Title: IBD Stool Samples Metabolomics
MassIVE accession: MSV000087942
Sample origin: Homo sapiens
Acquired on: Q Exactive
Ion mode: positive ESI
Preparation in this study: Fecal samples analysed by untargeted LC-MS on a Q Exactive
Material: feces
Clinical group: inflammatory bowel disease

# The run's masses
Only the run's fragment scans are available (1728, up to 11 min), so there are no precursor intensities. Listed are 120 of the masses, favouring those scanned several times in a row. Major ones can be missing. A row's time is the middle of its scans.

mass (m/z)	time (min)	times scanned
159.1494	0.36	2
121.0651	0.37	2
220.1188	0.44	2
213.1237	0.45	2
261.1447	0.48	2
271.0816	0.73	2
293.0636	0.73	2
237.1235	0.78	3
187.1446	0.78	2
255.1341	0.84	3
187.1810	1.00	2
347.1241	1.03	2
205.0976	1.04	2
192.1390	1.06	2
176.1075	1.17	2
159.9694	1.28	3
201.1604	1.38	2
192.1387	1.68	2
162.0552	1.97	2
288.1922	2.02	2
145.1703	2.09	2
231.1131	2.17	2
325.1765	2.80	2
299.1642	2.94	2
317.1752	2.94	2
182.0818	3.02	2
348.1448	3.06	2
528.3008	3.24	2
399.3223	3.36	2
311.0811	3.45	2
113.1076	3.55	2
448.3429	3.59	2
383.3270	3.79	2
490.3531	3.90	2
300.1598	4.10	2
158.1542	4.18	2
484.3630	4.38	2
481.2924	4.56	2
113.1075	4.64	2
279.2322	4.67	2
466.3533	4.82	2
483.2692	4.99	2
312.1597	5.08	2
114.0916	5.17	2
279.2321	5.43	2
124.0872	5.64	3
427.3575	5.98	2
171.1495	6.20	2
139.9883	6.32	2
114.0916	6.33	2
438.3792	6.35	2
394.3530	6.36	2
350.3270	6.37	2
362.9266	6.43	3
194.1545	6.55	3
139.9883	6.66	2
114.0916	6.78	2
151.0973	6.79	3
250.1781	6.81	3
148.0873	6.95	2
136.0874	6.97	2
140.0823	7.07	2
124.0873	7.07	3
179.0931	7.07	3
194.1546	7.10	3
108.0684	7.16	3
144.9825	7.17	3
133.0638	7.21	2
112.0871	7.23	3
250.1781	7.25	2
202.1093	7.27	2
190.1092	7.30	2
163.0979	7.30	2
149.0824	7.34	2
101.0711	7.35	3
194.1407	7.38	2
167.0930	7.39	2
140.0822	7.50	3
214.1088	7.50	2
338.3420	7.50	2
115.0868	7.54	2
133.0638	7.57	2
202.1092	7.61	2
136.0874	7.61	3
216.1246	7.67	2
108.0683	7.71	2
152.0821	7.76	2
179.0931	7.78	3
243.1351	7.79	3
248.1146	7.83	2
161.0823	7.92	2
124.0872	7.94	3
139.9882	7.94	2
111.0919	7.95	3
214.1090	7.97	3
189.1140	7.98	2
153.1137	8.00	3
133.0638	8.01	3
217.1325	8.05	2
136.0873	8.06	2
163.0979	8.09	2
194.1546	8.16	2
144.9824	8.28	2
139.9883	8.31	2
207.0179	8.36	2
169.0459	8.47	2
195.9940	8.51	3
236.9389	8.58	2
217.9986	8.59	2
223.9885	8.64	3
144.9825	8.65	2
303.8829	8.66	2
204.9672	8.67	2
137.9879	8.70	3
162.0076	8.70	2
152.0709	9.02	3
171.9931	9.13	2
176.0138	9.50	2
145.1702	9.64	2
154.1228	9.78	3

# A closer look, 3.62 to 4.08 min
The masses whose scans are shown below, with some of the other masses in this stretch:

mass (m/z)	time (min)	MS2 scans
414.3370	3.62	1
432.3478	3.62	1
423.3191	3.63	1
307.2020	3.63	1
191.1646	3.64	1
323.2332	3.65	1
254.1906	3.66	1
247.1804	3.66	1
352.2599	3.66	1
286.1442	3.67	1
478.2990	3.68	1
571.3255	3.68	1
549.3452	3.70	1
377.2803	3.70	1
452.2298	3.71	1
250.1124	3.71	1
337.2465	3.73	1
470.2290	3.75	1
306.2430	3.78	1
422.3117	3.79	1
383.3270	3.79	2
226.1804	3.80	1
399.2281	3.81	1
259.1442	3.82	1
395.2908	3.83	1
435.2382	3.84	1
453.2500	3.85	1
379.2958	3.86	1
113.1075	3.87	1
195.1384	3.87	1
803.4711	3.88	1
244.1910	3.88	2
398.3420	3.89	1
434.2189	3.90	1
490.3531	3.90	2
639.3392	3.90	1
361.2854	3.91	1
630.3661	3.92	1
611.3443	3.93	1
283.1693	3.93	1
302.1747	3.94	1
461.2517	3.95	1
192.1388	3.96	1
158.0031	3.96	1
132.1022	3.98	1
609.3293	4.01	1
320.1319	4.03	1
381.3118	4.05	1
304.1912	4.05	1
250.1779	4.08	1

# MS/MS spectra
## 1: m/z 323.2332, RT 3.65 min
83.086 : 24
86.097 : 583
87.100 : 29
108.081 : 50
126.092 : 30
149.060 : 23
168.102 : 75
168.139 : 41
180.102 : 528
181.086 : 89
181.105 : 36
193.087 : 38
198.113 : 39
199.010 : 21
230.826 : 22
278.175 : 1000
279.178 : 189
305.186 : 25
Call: Neutral losses: C2H7N to 278.175. Formula candidates: C18H31N2O3+, score 0.58. Top candidate: [M+H]+ of C18H30N2O3. Assuming C18H31N2O3+: fragment formulas: 278.175 C16H24NO3+, 181.086 C10H13O3+, 180.102 C10H14NO2+, 168.139 C10H18NO+, 168.102 C9H14NO2+, 108.081 C7H10N+, 86.097 C5H12N+. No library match.

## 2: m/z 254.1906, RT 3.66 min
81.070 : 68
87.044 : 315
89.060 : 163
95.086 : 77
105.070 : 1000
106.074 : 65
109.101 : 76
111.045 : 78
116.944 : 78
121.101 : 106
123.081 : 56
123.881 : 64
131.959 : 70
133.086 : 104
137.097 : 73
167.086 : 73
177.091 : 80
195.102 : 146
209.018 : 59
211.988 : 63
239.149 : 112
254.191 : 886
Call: Best ion formula, uncertain: C18H24N+. Estimated probability 0.84. Likely class: Benzene and substituted derivatives.
Fragment ions:
254.191 C18H24N+ (precursor)
167.086 C13H11+ loss of C5H13N
121.101 C9H13+ loss of C9H11N
109.101 C8H13+ loss of C10H11N
105.070 C8H9+ loss of C10H15N
95.086 C7H11+ loss of C11H13N
81.070 C6H9+ loss of C12H15N

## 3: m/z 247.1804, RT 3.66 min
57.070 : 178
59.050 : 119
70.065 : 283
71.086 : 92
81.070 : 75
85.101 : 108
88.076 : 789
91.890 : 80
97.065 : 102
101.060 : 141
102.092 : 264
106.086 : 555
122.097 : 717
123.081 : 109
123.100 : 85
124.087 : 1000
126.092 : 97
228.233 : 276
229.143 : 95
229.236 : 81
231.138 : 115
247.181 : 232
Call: Best ion formula, uncertain: C15H23N2O+. This scan alone may not settle the call. Estimated probability 0.73.
Fragment ions:
247.181 C15H23N2O+ (precursor)
123.081 C8H11O+ loss of C7H12N2
122.097 C8H12N+ loss of C7H11NO
102.092 C5H12NO+ loss of C10H11N
97.065 C6H9O+ loss of C9H14N2
88.076 C4H10NO+ loss of C11H13N
85.101 C6H13+ loss of C9H10N2O
81.070 C6H9+ loss of C9H14N2O
71.086 C5H11+ loss of C10H12N2O
70.065 C4H8N+ loss of C11H15NO
59.050 C3H7O+ loss of C12H16N2
57.070 C4H9+ loss of C11H14N2O

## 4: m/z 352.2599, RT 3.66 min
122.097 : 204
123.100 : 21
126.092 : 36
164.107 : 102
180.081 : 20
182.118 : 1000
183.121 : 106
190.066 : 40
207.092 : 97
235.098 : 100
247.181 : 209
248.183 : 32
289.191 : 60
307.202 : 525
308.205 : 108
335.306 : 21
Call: Best ion formula, uncertain: C19H34N3O3+. Estimated probability 0.82.
Fragment ions:
307.202 C17H27N2O3+ loss of C2H7N
289.191 C17H25N2O2+
247.181 C15H23N2O+ loss of C4H11NO2
182.118 C10H16NO2+ loss of C9H18N2O
164.107 C10H14NO+ loss of C9H20N2O2
122.097 C8H12N+

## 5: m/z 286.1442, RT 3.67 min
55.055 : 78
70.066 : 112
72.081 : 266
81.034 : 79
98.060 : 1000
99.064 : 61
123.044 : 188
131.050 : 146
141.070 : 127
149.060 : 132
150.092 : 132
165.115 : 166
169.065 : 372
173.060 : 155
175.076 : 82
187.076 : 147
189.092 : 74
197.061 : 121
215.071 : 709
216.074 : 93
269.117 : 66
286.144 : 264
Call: C17H20NO3+; most likely C17H19NO3 as [M+H]+. No structure assigned. Estimated probability 0.96.
Fragment ions:
286.144 C17H20NO3+ (precursor)
215.071 C13H11O3+ loss of C4H9N
197.061 C13H9O2+ loss of C4H11NO
189.092 C12H13O2+ loss of C5H7NO
187.076 C12H11O2+ loss of C5H9NO
175.076 C11H11O2+ loss of C6H9NO
173.060 C11H9O2+ loss of C6H11NO
169.065 C12H9O+ loss of C5H11NO2
165.115 C10H15NO+•
150.092 C9H12NO+ loss of C8H8O2
149.060 C9H9O2+ loss of C8H11NO
141.070 C11H9+ loss of C6H11NO3
131.050 C9H7O+ loss of C8H13NO2
123.044 C7H7O2+ loss of C10H13NO
98.060 C5H8NO+ loss of C12H12O2
81.034 C5H5O+
72.081 C4H10N+
70.066 C4H8N+
55.055 C4H7+
Candidates for C17H19NO3 [M+H]+, with the chance of each:
0.17 O=C(C=CC=CC=Cc1ccc(O)c(O)c1)N1CCCC1 (in silico)
0.83 something else

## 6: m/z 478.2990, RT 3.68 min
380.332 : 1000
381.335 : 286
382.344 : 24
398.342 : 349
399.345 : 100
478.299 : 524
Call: Best ion formula, uncertain: C27H44NO4S+. Estimated probability 0.63.
Fragment ions:
478.299 C27H44NO4S+ (precursor)
398.342 C27H44NO+ loss of SO3
380.332 C27H42N+ loss of H2O4S

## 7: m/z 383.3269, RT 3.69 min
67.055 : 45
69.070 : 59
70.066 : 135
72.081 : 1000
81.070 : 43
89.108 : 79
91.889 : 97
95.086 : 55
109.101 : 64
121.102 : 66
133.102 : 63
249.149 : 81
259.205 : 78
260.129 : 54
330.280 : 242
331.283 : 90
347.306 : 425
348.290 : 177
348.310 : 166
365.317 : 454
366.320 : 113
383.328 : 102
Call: C22H43N2O3+; most likely C22H42N2O3 as [M+H]+. No structure assigned. Estimated probability 0.97.
Fragment ions:
383.328 C22H43N2O3+ (precursor)
365.317 C22H41N2O2+ loss of H2O
348.290 C22H38NO2+ loss of H2O + NH3
347.306 C22H39N2O+ loss of 2 H2O
330.280 C22H36NO+ loss of 2 H2O + NH3
133.102 C10H13+
121.102 C9H13+
109.101 C8H13+
95.086 C7H11+
89.108 C4H13N2+
81.070 C6H9+
72.081 C4H10N+
70.066 C4H8N+
69.070 C5H9+
67.055 C5H7+

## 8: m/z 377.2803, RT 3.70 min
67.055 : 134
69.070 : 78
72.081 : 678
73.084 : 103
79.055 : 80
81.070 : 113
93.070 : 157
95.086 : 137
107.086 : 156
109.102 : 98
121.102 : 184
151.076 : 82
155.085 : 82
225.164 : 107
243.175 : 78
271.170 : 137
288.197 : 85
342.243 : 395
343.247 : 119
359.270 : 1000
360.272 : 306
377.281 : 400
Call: C22H37N2O3+; most likely C22H36N2O3 as [M+H]+. No structure assigned. Estimated probability 0.91.
Fragment ions:
377.281 C22H37N2O3+ (precursor)
359.270 C22H35N2O2+ loss of H2O
342.243 C22H32NO2+ loss of H2O + NH3
288.197 C18H26NO2+ loss of C4H11NO
243.175 C17H23O+ loss of C5H14N2O2
155.085 C12H11+
151.076 C9H11O2+
121.102 C9H13+
109.102 C8H13+
107.086 C8H11+
95.086 C7H11+
93.070 C7H9+
81.070 C6H9+
79.055 C6H7+
72.081 C4H10N+
69.070 C5H9+
67.055 C5H7+

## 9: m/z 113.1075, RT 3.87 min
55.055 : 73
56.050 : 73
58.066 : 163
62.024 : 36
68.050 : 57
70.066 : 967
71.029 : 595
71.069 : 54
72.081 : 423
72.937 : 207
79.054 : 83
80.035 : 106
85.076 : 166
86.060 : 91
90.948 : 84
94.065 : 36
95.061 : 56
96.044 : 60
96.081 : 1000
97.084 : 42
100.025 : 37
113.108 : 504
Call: The ion is C6H13N2+. Estimated probability 1.00.
Fragment ions:
113.108 C6H13N2+ (precursor)
96.081 C6H10N+ loss of NH3
85.076 C4H9N2+ loss of C2H4
72.081 C4H10N+ loss of C2H3N
70.066 C4H8N+ loss of C2H5N
68.050 C4H6N+ loss of C2H7N
58.066 C3H8N+ loss of C3H5N
56.050 C3H6N+ loss of C3H7N
55.055 C4H7+ loss of C2H6N2

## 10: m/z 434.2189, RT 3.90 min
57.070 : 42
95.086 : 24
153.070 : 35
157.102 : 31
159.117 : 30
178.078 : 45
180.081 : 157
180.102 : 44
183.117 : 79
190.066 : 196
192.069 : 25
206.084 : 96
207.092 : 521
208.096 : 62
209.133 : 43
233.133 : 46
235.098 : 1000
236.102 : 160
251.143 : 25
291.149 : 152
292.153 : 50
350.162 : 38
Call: The ion is C24H28N5O3+. Estimated probability 0.95.
Fragment ions:
291.149 C19H19N2O+ loss of C5H9N3O2
235.098 C14H11N4+ loss of C10H17NO3
233.133 C18H17+
209.133 C16H17+
207.092 C14H11N2+
190.066 C14H8N+
183.117 C14H15+
180.102 C10H14NO2+
180.081 C13H10N+
57.070 C4H9+

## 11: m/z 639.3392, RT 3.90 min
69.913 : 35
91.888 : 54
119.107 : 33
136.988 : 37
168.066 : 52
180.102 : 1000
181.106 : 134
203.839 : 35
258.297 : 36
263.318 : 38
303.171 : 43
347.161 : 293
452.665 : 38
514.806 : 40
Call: C34H47N4O8+; most likely C34H46N4O8 as [M+H]+. No structure assigned. This scan alone may not settle the call. Estimated probability 0.72.
Fragment ions:
347.161 C18H23N2O5+
303.171 C17H23N2O3+
180.102 C10H14NO2+
168.066 C8H10NO3+

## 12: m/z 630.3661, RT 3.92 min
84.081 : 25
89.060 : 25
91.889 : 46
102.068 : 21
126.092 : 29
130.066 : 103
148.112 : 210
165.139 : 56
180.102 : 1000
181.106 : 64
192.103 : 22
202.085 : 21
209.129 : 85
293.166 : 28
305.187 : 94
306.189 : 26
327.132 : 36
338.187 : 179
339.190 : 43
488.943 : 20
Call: Fragments with one fitting formula: 165.139 C10H17N2+, 148.112 C10H14N+, 130.066 C9H8N+. No confident formula. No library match.

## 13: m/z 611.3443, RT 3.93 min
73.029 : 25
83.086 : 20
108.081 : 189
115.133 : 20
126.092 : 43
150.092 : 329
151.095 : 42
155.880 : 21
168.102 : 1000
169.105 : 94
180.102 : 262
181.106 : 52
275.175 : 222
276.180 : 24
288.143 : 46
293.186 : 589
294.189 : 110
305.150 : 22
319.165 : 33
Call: Best ion formula, uncertain: C33H47N4O7+. Estimated probability 0.85. Likely class: Tetrapyrroles and derivatives.
Fragment ions:
293.186 C16H25N2O3+
275.175 C16H23N2O2+
180.102 C10H14NO2+
168.102 C9H14NO2+
150.092 C9H12NO+
126.092 C7H12NO+
108.081 C7H10N+

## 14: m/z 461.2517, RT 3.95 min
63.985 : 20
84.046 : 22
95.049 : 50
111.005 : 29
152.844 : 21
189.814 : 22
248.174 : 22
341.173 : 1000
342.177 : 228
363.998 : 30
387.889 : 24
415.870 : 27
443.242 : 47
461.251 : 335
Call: Best ion formula, uncertain: C26H37O7+. This scan alone may not settle the call.

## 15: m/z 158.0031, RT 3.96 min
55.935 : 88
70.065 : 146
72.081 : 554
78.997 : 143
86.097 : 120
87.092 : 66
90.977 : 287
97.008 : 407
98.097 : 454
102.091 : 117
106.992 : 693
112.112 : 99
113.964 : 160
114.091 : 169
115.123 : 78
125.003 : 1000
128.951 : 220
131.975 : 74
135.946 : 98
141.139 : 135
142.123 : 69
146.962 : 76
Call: No confident formula. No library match.

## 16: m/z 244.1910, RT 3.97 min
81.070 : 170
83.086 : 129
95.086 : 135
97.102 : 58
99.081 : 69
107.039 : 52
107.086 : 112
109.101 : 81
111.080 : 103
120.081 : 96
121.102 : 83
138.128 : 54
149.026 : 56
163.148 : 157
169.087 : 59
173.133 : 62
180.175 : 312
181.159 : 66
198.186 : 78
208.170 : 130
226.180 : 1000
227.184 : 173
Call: C13H26NO3+; most likely C13H25NO3 as [M+H]+. No structure assigned. Estimated probability 0.95. Likely class: Fatty Acyls.
Fragment ions:
226.180 C13H24NO2+ loss of H2O
208.170 C13H22NO+ loss of 2 H2O
198.186 C12H24NO+ loss of CH2O2
181.159 C12H21O+ loss of CH5NO2
180.175 C12H22N+ loss of CH2O2 + H2O
173.133 C13H17+
163.148 C12H19+
138.128 C9H16N+ loss of C4H10O3
121.102 C9H13+
120.081 C8H10N+
111.080 C7H11O+ loss of C6H15NO2
109.101 C8H13+ loss of C5H13NO3
107.086 C8H11+
99.081 C6H11O+ loss of C7H15NO2
97.102 C7H13+ loss of C6H13NO3
95.086 C7H11+ loss of C6H15NO3
83.086 C6H11+ loss of C7H15NO3
81.070 C6H9+ loss of C7H17NO3
Candidates for C13H25NO3 [M+H]+, with the chance of each:
0.21 13-amino-13-oxotridecanoic acid, NC(=O)CCCCCCCCCCCC(=O)O (in silico)
0.79 something else

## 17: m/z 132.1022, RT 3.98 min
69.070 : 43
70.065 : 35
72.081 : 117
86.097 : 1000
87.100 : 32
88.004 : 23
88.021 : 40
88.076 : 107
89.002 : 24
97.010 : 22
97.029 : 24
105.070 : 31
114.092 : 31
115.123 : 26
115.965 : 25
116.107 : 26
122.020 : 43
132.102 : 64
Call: Tentatively Leucine, CC(C)CC(N)C(=O)O or a related isomer (C6H13NO2, [M+H]+). Estimated probability 0.69. Likely class: Carboxylic acids and derivatives.
Fragment ions:
132.102 C6H14NO2+ (precursor)
88.076 C4H10NO+ loss of C2H4O
86.097 C5H12N+ loss of CH2O2
72.081 C4H10N+ loss of C2H4O2
69.070 C5H9+ loss of CH5NO2

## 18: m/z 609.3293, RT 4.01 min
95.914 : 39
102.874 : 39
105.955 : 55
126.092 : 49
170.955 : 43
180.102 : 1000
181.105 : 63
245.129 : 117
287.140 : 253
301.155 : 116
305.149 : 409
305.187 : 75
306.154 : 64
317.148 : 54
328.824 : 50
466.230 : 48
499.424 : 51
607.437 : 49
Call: C33H45N4O7+; most likely C33H44N4O7 as [M+H]+. No structure assigned. Estimated probability 0.71. Likely class: Tetrapyrroles and derivatives.
Fragment ions:
305.187 C17H25N2O3+
305.149 C16H21N2O4+
301.155 C17H21N2O3+
287.140 C16H19N2O3+
245.129 C14H17N2O2+
180.102 C10H14NO2+
126.092 C7H12NO+
Candidates for C33H44N4O7 [M+H]+, with the chance of each:
0.13 CCC1=C(C)C(Cc2[nH]c(Cc3[nH]c(CC4NC(=O)C(C)=C4CCO)c(C)c3CCC(=O)O)c(CCC(=O)O)c2C)NC1=O
0.87 something else

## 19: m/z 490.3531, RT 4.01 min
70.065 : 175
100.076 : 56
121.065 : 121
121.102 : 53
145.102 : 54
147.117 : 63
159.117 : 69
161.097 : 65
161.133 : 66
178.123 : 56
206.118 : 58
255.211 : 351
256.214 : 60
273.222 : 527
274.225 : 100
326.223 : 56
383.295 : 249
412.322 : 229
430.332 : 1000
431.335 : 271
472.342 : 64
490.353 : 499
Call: The ion is C29H48NO5+. Estimated probability 1.00.
Fragment ions:
490.353 C29H48NO5+ (precursor)
472.342 C29H46NO4+ loss of H2O
430.332 C27H44NO3+ loss of C2H4O2
412.322 C27H42NO2+ loss of C2H6O3
383.295 C26H39O2+ loss of C3H9NO3
273.222 C19H29O+
255.211 C19H27+
206.118 C12H16NO2+
178.123 C11H16NO+
161.133 C12H17+
161.097 C11H13O+
159.117 C12H15+
147.117 C11H15+
145.102 C11H13+
121.102 C9H13+
121.065 C8H9O+
100.076 C5H10NO+
70.065 C4H8N+

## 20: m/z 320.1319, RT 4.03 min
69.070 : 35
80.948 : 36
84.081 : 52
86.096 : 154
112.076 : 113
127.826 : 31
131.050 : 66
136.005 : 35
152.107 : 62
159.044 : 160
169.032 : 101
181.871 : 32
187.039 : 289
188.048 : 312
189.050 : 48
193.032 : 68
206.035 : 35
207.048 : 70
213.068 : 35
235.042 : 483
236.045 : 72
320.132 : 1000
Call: C17H22NO3S+; most likely C17H21NO3S as [M+H]+. No structure assigned. Estimated probability 0.95.
Fragment ions:
320.132 C17H22NO3S+ (precursor)
235.042 C12H11O3S+ loss of C5H11N
207.048 C11H11O2S+ loss of C6H11NO
193.032 C10H9O2S+ loss of C7H13NO
188.048 C11H8O3+•
187.039 C11H7O3+ loss of C6H15NS
169.032 C8H9O2S+ loss of C9H13NO
159.044 C10H7O2+ loss of C7H15NOS
152.107 C9H14NO+ loss of C8H8O2S
131.050 C9H7O+ loss of C8H15NO2S
112.076 C6H10NO+
86.096 C5H12N+
84.081 C5H10N+
69.070 C5H9+

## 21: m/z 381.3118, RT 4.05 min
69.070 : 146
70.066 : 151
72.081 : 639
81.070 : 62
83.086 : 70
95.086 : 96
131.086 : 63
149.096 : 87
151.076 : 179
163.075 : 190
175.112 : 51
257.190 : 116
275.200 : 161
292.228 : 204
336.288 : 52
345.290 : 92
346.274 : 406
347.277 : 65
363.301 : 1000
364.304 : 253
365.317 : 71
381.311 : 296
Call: C22H41N2O3+; most likely C22H40N2O3 as [M+H]+. No structure assigned. Estimated probability 0.93.
Fragment ions:
381.311 C22H41N2O3+ (precursor)
363.301 C22H39N2O2+ loss of H2O
346.274 C22H36NO2+ loss of H2O + NH3
345.290 C22H37N2O+ loss of 2 H2O
292.228 C18H30NO2+ loss of C4H11NO
175.112 C12H15O+
163.075 C10H11O2+
151.076 C9H11O2+
149.096 C10H13O+
131.086 C10H11+
95.086 C7H11+
83.086 C6H11+
81.070 C6H9+
72.081 C4H10N+
70.066 C4H8N+
69.070 C5H9+

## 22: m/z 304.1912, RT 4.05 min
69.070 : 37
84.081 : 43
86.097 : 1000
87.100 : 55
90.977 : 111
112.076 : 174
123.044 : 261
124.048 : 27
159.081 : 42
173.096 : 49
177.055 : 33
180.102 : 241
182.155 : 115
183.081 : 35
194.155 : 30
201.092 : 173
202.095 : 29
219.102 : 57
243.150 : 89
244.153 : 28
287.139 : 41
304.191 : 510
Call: The ion is C18H26NO3+. Estimated probability 1.00.
Fragment ions:
304.191 C18H26NO3+ (precursor)
219.102 C13H15O3+ loss of C5H11N
201.092 C13H13O2+ loss of C5H13NO
182.155 C11H20NO+ loss of C7H6O2
180.102 C10H14NO2+ loss of C8H12O
173.096 C12H13O+ loss of C6H13NO2
159.081 C11H11O+ loss of C7H15NO2
123.044 C7H7O2+ loss of C11H19NO
112.076 C6H10NO+ loss of C12H16O2
86.097 C5H12N+
84.081 C5H10N+

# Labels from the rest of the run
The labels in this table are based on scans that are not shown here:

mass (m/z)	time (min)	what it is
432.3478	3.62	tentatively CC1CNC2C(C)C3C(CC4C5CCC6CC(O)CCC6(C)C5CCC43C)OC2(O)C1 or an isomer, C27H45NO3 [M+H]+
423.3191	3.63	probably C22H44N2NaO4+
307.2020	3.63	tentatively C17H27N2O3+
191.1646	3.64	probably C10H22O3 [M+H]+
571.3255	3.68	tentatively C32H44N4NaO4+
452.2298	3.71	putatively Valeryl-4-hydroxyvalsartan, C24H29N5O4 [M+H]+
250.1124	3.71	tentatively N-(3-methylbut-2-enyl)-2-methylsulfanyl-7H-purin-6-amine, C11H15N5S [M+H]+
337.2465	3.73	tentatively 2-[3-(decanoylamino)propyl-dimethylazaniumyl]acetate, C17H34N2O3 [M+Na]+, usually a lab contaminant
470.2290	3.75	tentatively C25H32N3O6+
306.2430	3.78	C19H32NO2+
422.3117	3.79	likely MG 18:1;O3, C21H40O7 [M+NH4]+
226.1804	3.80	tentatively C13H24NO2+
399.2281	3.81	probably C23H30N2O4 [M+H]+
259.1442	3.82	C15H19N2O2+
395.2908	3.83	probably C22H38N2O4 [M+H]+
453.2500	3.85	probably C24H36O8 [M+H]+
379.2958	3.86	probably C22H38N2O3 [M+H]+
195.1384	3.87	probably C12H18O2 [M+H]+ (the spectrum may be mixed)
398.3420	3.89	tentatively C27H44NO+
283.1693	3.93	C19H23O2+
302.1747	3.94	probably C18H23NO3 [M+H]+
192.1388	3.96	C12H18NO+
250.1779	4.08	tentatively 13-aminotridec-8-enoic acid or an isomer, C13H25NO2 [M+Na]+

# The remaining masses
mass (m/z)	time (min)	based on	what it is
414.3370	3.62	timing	probably [M+H-H2O]+ of the molecule that gives 432.3478 (C27H45NO3)
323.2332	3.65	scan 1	unassigned
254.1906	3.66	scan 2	tentatively C18H24N+
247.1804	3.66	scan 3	tentatively C15H23N2O+
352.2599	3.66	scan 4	tentatively C19H34N3O3+
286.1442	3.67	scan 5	probably C17H19NO3 [M+H]+
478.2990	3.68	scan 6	tentatively C27H44NO4S+
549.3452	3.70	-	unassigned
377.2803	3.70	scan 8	probably C22H36N2O3 [M+H]+
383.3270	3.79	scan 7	probably C22H42N2O3 [M+H]+
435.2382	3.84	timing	probably [M+H-H2O]+ of the molecule that gives 453.2500 (C24H36O8)
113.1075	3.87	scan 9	C6H13N2+
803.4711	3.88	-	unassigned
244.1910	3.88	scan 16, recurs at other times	probably C13H25NO3 [M+H]+ (perhaps background, or a peak's tail)
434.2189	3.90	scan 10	C24H28N5O3+
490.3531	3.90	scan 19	C29H48NO5+
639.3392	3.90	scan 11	probably C34H46N4O8 [M+H]+
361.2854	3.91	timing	probably [M+H-H2O]+ of the molecule that gives 379.2958 (C22H38N2O3)
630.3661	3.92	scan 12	unassigned
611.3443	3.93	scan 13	tentatively C33H47N4O7+
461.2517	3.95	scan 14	tentatively C26H37O7+
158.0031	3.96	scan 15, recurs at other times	unassigned (perhaps background, or a peak's tail)
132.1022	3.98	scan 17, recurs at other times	tentatively Leucine or an isomer, C6H13NO2 [M+H]+ (perhaps background, or a peak's tail)
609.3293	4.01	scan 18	probably C33H44N4O7 [M+H]+
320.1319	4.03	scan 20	probably C17H21NO3S [M+H]+
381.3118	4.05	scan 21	probably C22H40N2O3 [M+H]+
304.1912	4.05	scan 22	C18H26NO3+

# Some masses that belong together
- At 3.62 min, 2 masses probably come from one molecule, tentatively CC1CNC2C(C)C3C(CC4C5CCC6CC(O)CCC6(C)C5CCC43C)OC2(O)C1 or an isomer (C27H45NO3): 432.3478 [M+H]+ and 414.3370 [M+H-H2O]+.
- At 3.85 min, 2 masses probably come from one molecule, C24H36O8: 453.2500 [M+H]+ and 435.2382 [M+H-H2O]+.
- At 3.86 min, 2 masses probably come from one molecule, C22H38N2O3: 379.2958 [M+H]+ and 361.2854 [M+H-H2O]+.